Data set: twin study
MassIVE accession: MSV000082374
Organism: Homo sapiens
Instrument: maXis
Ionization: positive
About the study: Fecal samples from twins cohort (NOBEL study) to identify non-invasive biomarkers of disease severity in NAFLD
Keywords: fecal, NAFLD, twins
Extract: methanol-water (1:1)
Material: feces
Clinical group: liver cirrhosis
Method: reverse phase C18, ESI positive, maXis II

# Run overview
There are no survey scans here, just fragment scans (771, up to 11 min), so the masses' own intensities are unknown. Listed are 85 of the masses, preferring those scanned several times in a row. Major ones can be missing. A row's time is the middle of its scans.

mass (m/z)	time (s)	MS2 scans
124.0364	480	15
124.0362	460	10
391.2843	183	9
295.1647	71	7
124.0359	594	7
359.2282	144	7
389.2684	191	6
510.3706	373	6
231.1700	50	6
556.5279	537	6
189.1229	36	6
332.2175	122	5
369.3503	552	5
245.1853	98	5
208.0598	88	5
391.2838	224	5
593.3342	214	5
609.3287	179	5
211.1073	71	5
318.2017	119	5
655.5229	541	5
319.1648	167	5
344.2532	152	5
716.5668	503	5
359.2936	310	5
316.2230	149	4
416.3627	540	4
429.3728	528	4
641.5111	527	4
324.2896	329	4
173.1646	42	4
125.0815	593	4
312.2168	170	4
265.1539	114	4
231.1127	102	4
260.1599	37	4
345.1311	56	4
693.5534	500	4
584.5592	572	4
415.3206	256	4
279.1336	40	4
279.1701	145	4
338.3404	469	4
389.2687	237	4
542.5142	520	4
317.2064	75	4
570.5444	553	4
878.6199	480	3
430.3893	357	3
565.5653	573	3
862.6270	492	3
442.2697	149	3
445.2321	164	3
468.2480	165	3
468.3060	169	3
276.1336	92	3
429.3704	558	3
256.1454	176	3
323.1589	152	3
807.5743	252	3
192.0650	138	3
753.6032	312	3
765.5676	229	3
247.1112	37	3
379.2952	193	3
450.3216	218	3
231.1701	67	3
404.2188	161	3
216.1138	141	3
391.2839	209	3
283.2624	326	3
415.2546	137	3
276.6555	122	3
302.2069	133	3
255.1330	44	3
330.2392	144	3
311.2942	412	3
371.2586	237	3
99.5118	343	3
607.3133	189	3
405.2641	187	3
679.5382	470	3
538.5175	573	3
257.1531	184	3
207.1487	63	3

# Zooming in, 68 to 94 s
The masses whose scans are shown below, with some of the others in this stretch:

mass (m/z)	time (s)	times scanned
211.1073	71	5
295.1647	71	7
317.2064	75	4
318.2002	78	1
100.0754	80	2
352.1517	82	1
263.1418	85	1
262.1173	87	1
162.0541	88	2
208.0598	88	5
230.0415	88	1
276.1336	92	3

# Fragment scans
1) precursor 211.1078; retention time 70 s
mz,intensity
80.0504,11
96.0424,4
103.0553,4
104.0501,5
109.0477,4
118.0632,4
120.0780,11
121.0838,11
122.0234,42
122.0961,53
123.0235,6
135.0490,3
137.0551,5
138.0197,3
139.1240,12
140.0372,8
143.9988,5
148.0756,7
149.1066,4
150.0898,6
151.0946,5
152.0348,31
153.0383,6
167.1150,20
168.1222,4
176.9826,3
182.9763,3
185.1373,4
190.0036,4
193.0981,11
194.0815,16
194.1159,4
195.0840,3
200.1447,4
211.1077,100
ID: Composition C10H15N2O3+; not identified further. (p = 1.00).
Possible structures for C10H14N2O3 [M+H]+ (probability): NCCCCn1c(C=O)ccc1C(=O)O (in silico), p=0.17 | none of these, p=0.83
Fragment ions: 80.0504: C5H6N+ | 104.0501: C7H6N+ | 122.0234: C6H4NO2+ loss of C4H11NO | 122.0961: C8H12N+ loss of C2H3NO3 | 148.0756: C9H10NO+ loss of CH5NO2 | 149.1066: C9H13N2+ loss of CH2O3 | 150.0898: C9H12NO+ loss of CH3NO2 | 152.0348: C7H6NO3+ loss of C3H9N | 194.0815: C10H12NO3+ loss of NH3 | 211.1077: C10H15N2O3+ (precursor)

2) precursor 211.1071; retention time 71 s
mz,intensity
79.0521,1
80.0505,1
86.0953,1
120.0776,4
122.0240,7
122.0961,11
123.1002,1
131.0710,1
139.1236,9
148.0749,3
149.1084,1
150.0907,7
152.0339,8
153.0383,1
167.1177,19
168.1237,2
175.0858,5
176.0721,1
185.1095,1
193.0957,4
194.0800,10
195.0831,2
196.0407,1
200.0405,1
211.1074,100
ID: Ion C10H15N2O3+, likely [M+H]+ of C10H14N2O3; structure open. (p = 0.72).
Possible structures for C10H14N2O3 [M+H]+ (probability): NCCCCn1c(C=O)ccc1C(=O)O (in silico), p=0.17 | none of these, p=0.83
Fragment ions: 86.0953: C5H12N+ | 122.0240: C6H4NO2+ loss of C4H11NO | 122.0961: C8H12N+ loss of C2H3NO3 | 131.0710: C6H11O3+ loss of C4H4N2 | 139.1236: C8H15N2+ loss of C2O3 | 148.0749: C9H10NO+ loss of CH5NO2 | 150.0907: C9H12NO+ loss of CH3NO2 | 152.0339: C7H6NO3+ loss of C3H9N | 167.1177: C9H15N2O+ loss of CO2 | 175.0858: C10H11N2O+ loss of 2 H2O | 193.0957: C10H13N2O2+ loss of H2O | 194.0800: C10H12NO3+ loss of NH3 | 211.1074: C10H15N2O3+ (precursor)

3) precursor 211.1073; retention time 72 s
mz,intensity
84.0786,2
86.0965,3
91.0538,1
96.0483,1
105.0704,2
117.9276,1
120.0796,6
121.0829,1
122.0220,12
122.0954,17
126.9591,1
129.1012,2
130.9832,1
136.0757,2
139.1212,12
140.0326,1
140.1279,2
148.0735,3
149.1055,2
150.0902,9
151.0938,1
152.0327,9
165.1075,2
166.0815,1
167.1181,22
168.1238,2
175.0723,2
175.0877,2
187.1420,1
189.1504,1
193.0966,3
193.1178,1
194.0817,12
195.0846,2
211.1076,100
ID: Ion C10H15N2O3+, likely [M+H]+ of C10H14N2O3; structure open. (p = 0.71).
Possible structures for C10H14N2O3 [M+H]+ (probability): NCCCCn1c(C=O)ccc1C(=O)O (in silico), p=0.17 | none of these, p=0.83
Fragment ions: 86.0965: C5H12N+ | 91.0538: C7H7+ | 105.0704: C8H9+ | 120.0796: C8H10N+ loss of C2H5NO3 | 122.0220: C6H4NO2+ loss of C4H11NO | 122.0954: C8H12N+ loss of C2H3NO3 | 129.1012: C6H13N2O+ loss of C4H2O2 | 136.0757: C8H10NO+ loss of C2H5NO2 | 139.1212: C8H15N2+ loss of C2O3 | 140.0326: C6H6NO3+ loss of C4H9N | 149.1055: C9H13N2+ loss of CH2O3 | 150.0902: C9H12NO+ loss of CH3NO2 | 152.0327: C7H6NO3+ loss of C3H9N | 167.1181: C9H15N2O+ loss of CO2 | 193.0966: C10H13N2O2+ loss of H2O | 194.0817: C10H12NO3+ loss of NH3 | 211.1076: C10H15N2O3+ (precursor)

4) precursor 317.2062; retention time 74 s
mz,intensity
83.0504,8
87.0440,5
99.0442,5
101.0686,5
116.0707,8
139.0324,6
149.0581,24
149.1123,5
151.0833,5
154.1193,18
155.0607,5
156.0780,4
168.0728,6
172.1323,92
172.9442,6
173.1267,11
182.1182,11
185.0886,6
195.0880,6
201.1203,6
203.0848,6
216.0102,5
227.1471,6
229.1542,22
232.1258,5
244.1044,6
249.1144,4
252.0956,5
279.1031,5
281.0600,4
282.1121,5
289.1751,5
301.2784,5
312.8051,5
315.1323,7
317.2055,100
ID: Best ion formula, uncertain: C15H29N2O5+. (p = 0.52). Likely class: Carboxylic acids and derivatives.
Fragment ions: 87.0440: C4H7O2+ | 99.0442: C5H7O2+ | 116.0707: C5H10NO2+ | 149.0581: C9H9O2+ | 155.0607: C10H7N2+ | 172.1323: C9H18NO2+ | 173.1267: C8H17N2O2+ | 182.1182: C10H16NO2+ | 229.1542: C11H21N2O3+ loss of C4H8O2 | 289.1751: C13H25N2O5+ loss of C2H4 | 317.2055: C15H29N2O5+ (precursor)

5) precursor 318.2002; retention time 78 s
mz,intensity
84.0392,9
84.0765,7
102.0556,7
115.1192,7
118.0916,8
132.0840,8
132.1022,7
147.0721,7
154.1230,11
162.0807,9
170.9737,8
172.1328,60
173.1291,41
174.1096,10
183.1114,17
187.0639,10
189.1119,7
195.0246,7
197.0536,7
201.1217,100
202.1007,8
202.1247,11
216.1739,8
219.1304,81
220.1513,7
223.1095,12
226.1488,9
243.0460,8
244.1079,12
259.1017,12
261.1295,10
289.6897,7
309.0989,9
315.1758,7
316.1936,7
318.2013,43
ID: Fragments with one fitting formula: 154.1230 C9H16NO+, 132.1022 C6H14NO2+, 102.0556 C4H8NO2+. Formula: undetermined. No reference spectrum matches.

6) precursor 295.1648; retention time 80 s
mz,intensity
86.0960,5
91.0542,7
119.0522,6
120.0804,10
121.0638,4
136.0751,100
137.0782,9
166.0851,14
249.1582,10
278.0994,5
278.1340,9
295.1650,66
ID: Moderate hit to H-Tyr-Leu-OH, CC(C)CC(NC(=O)C(N)Cc1ccc(O)cc1)C(=O)O; C15H22N2O4 as [M+H]+. The formula is firmer than the structure.
Fragment ions: 86.0960: C5H12N+ | 91.0542: C7H7+ | 120.0804: C8H10N+ | 121.0638: C8H9O+ | 136.0751: C8H10NO+ | 166.0851: C9H12NO2+ | 249.1582: C14H21N2O2+ loss of CH2O2 | 295.1650: C15H23N2O4+ (precursor)

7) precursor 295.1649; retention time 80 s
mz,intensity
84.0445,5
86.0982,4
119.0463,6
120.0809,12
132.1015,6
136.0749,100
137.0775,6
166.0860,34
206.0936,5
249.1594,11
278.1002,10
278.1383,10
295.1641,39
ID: C15H22N2O4, [M+H]+: H-Tyr-Leu-OH or an isomer (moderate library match). c1(CC(N)C(=O)NC(CC(C)C)C(=O)O)ccc(O)cc1.
Fragment ions: 84.0445: C4H6NO+ | 120.0809: C8H10N+ | 132.1015: C6H14NO2+ | 136.0749: C8H10NO+ | 166.0860: C9H12NO2+ | 249.1594: C14H21N2O2+ loss of CH2O2 | 278.1383: C15H20NO4+ loss of NH3 | 295.1641: C15H23N2O4+ (precursor)

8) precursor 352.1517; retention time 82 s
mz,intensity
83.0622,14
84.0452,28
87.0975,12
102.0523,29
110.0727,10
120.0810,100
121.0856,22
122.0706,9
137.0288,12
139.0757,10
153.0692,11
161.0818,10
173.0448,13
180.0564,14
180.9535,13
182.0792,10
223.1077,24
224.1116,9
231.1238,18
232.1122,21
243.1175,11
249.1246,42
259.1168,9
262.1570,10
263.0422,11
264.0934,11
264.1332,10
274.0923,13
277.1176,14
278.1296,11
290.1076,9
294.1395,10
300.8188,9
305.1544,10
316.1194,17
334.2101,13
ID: Tentatively Glu-Phe-Gly, NC(CCC(=O)O)C(=O)NC(Cc1ccccc1)C(=O)NCC(=O)O or a related isomer (C16H21N3O6, [M+H]+). (p = 0.50).
Possible structures for C16H21N3O6 [M+H]+ (probability): Glu-Phe-Gly, NC(CCC(=O)O)C(=O)NC(Cc1ccccc1)C(=O)NCC(=O)O, p=0.35 | Glu-Gly-Phe, NC(CCC(=O)O)C(=O)NCC(=O)NC(Cc1ccccc1)C(=O)O, p=0.11 | Phe-Glu-Gly, NC(Cc1ccccc1)C(=O)NC(CCC(=O)O)C(=O)NCC(=O)O, p=0.05 | none of these, p=0.49
Fragment ions: 84.0452: C4H6NO+ | 120.0810: C8H10N+ | 122.0706: C6H8N3+ | 139.0757: C8H11O2+ | 153.0692: C12H9+ | 161.0818: C10H11NO+• | 173.0448: C7H9O5+ | 182.0792: C9H12NO3+ | 223.1077: C11H15N2O3+ | 231.1238: C14H17NO2+• | 259.1168: C12H19O6+ loss of C4H3N3 | 263.0422: C12H9NO6+• | 264.1332: C13H18N3O3+ loss of C3H4O3 | 274.0923: C14H14N2O4+• | 277.1176: C14H17N2O4+ loss of C2H5NO2

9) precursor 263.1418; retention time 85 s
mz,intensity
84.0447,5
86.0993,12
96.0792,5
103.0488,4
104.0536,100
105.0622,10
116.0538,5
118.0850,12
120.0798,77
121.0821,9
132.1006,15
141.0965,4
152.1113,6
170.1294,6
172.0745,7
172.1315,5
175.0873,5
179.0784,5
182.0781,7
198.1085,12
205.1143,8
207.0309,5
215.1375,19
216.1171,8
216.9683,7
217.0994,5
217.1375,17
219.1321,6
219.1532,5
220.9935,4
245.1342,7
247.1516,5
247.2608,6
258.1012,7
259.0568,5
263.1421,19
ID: Ion C11H23N2O3S+, likely [M+H]+ of C11H22N2O3S; structure open. (p = 0.92). Likely class: Carboxylic acids and derivatives.
Possible structures for C11H22N2O3S [M+H]+ (probability): methionylisoleucine, CCC(C)C(NC(=O)C(N)CCSC)C(=O)O, p=0.40 | Met-Leu, CSCCC(N)C(=O)NC(CC(C)C)C(=O)O, p=0.05 | none of these, p=0.55
Fragment ions: 84.0447: C4H6NO+ | 96.0792: C6H10N+ | 103.0488: C3H7N2O2+ | 104.0536: C4H10NS+ | 118.0850: C5H12NO2+ | 120.0798: C8H10N+ | 132.1006: C6H14NO2+ | 172.1315: C9H18NO2+ loss of C2H5NOS | 215.1375: C10H19N2O3+ loss of CH4S | 217.0994: C9H17N2O2S+ loss of C2H6O | 217.1375: C10H21N2OS+ loss of CH2O2 | 219.1532: C10H23N2OS+ loss of CO2 | 263.1421: C11H23N2O3S+ (precursor)

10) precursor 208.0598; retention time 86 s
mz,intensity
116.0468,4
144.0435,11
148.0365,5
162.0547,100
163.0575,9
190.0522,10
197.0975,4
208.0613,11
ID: Ion C10H10NO4+, likely [M+H]+ of C10H9NO4; structure open. (p = 0.97).
Possible structures for C10H9NO4 [M+H]+ (probability): 2-(6-hydroxy-2-oxo-1,3-dihydroindol-3-yl)acetic acid, O=C(O)CC1C(=O)Nc2cc(O)ccc21, p=0.08 | 2-(7-hydroxy-2-oxo-1,3-dihydroindol-3-yl)acetic acid, O=C(O)CC1C(=O)Nc2c(O)cccc21, p=0.07 | 2-(5-hydroxy-2-oxo-1,3-dihydroindol-3-yl)acetic acid, O=C(O)CC1C(=O)Nc2ccc(O)cc21 (in silico), p=0.05 | none of these, p=0.80
Fragment ions: 144.0435: C9H6NO+ loss of CH2O2 + H2O | 162.0547: C9H8NO2+ loss of CH2O2 | 208.0613: C10H10NO4+ (precursor)

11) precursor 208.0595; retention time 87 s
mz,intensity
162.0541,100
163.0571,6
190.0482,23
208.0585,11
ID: Ion C10H10NO4+, likely [M+H]+ of C10H9NO4; structure open. (p = 0.98).
Possible structures for C10H9NO4 [M+H]+ (probability): 2-(6-hydroxy-2-oxo-1,3-dihydroindol-3-yl)acetic acid, O=C(O)CC1C(=O)Nc2cc(O)ccc21, p=0.08 | 2-(7-hydroxy-2-oxo-1,3-dihydroindol-3-yl)acetic acid, O=C(O)CC1C(=O)Nc2c(O)cccc21, p=0.07 | 2-(5-hydroxy-2-oxo-1,3-dihydroindol-3-yl)acetic acid, O=C(O)CC1C(=O)Nc2ccc(O)cc21 (in silico), p=0.05 | none of these, p=0.80
Fragment ions: 162.0541: C9H8NO2+ loss of CH2O2 | 190.0482: C10H8NO3+ loss of H2O | 208.0585: C10H10NO4+ (precursor)

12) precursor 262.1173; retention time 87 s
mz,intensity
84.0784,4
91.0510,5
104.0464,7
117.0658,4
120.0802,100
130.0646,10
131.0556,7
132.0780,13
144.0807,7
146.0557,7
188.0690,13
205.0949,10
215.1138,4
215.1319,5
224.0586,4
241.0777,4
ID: Ion C13H16N3O3+, likely [M+H]+ of C13H15N3O3; structure open. (p = 0.79). Likely class: Carboxylic acids and derivatives.
Possible structures for C13H15N3O3 [M+H]+ (probability): Glycyl-tryptophan, NCC(=O)NC(Cc1c[nH]c2ccccc12)C(=O)O, p=0.49 | none of these, p=0.51
Fragment ions: 91.0510: C2H7N2O2+ | 117.0658: C4H9N2O2+ | 120.0802: C8H10N+ | 130.0646: C9H8N+ | 144.0807: C10H10N+ | 146.0557: C4H8N3O3+ | 188.0690: C11H10NO2+ loss of C2H6N2O | 205.0949: C11H13N2O2+ loss of C2H3NO

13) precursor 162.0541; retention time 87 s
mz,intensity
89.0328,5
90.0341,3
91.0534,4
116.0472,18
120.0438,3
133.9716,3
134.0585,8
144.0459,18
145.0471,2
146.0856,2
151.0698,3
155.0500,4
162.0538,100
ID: Composition C9H8NO2+; not identified further. This scan alone may not settle the call.

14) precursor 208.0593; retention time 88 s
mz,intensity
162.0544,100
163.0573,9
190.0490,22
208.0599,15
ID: Ion C10H10NO4+, likely [M+H]+ of C10H9NO4; structure open. (p = 0.98).
Possible structures for C10H9NO4 [M+H]+ (probability): 2-(6-hydroxy-2-oxo-1,3-dihydroindol-3-yl)acetic acid, O=C(O)CC1C(=O)Nc2cc(O)ccc21, p=0.08 | 2-(7-hydroxy-2-oxo-1,3-dihydroindol-3-yl)acetic acid, O=C(O)CC1C(=O)Nc2c(O)cccc21, p=0.07 | 2-(5-hydroxy-2-oxo-1,3-dihydroindol-3-yl)acetic acid, O=C(O)CC1C(=O)Nc2ccc(O)cc21 (in silico), p=0.05 | none of these, p=0.80
Fragment ions: 162.0544: C9H8NO2+ loss of CH2O2 | 190.0490: C10H8NO3+ loss of H2O | 208.0599: C10H10NO4+ (precursor)

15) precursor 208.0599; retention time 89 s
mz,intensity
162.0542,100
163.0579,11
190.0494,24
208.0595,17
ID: Ion C10H10NO4+, likely [M+H]+ of C10H9NO4; structure open. (p = 0.98).
Possible structures for C10H9NO4 [M+H]+ (probability): 2-(6-hydroxy-2-oxo-1,3-dihydroindol-3-yl)acetic acid, O=C(O)CC1C(=O)Nc2cc(O)ccc21, p=0.08 | 2-(7-hydroxy-2-oxo-1,3-dihydroindol-3-yl)acetic acid, O=C(O)CC1C(=O)Nc2c(O)cccc21, p=0.07 | 2-(5-hydroxy-2-oxo-1,3-dihydroindol-3-yl)acetic acid, O=C(O)CC1C(=O)Nc2ccc(O)cc21 (in silico), p=0.05 | none of these, p=0.80
Fragment ions: 162.0542: C9H8NO2+ loss of CH2O2 | 190.0494: C10H8NO3+ loss of H2O | 208.0595: C10H10NO4+ (precursor)

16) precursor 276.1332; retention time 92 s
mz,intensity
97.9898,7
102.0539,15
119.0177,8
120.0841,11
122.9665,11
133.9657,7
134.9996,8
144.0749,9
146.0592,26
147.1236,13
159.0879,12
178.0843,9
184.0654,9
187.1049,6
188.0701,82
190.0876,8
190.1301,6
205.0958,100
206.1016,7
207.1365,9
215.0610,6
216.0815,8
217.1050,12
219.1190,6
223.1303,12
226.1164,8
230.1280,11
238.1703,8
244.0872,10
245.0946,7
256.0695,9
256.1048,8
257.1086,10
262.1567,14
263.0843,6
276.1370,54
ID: Mass differences fit CH2O2 to 230.1280. Candidate ion formulas, none certain: C14H18N3O3+ 0.89. If right, neutral C14H17N3O3, [M+H]+. Under C14H18N3O3+: assigned product ions: 230.1280 C13H16N3O+, 226.1164 C10H16N3O3+, 205.0958 C11H13N2O2+, 188.0701 C11H10NO2+, 178.0843 C10H12NO2+, 146.0592 C9H8NO+, 102.0539 C4H8NO2+. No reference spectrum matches.

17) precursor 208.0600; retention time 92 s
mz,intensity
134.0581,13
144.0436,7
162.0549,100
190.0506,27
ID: Ion C10H10NO4+, likely [M+H]+ of C10H9NO4; structure open. (p = 0.98).
Possible structures for C10H9NO4 [M+H]+ (probability): 2-(6-hydroxy-2-oxo-1,3-dihydroindol-3-yl)acetic acid, O=C(O)CC1C(=O)Nc2cc(O)ccc21, p=0.08 | 2-(5-hydroxy-2-oxo-1,3-dihydroindol-3-yl)acetic acid, O=C(O)CC1C(=O)Nc2ccc(O)cc21 (in silico), p=0.03 | none of these, p=0.89
Fragment ions: 144.0436: C9H6NO+ loss of CH2O2 + H2O | 162.0549: C9H8NO2+ loss of CH2O2 | 190.0506: C10H8NO3+ loss of H2O

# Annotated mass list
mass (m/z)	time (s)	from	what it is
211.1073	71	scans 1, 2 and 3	probably C10H14N2O3 [M+H]+
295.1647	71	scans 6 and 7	tentatively H-Tyr-Leu-OH or an isomer, C15H22N2O4 [M+H]+
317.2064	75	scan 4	tentatively C15H29N2O5+
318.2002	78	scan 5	unknown
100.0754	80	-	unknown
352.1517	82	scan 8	tentatively Glu-Phe-Gly or an isomer, C16H21N3O6 [M+H]+
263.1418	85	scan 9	probably C11H22N2O3S [M+H]+
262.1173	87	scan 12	probably C13H15N3O3 [M+H]+
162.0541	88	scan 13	probably C9H8NO2+
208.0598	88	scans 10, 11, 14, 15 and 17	probably C10H9NO4 [M+H]+
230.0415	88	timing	probably [M+Na]+ of the molecule that gives 208.0598 (C10H9NO4)
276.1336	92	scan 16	unknown

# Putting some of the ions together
- At 88 s, 2 masses probably come from one molecule, C10H9NO4: 208.0598 [M+H]+ and 230.0415 [M+Na]+.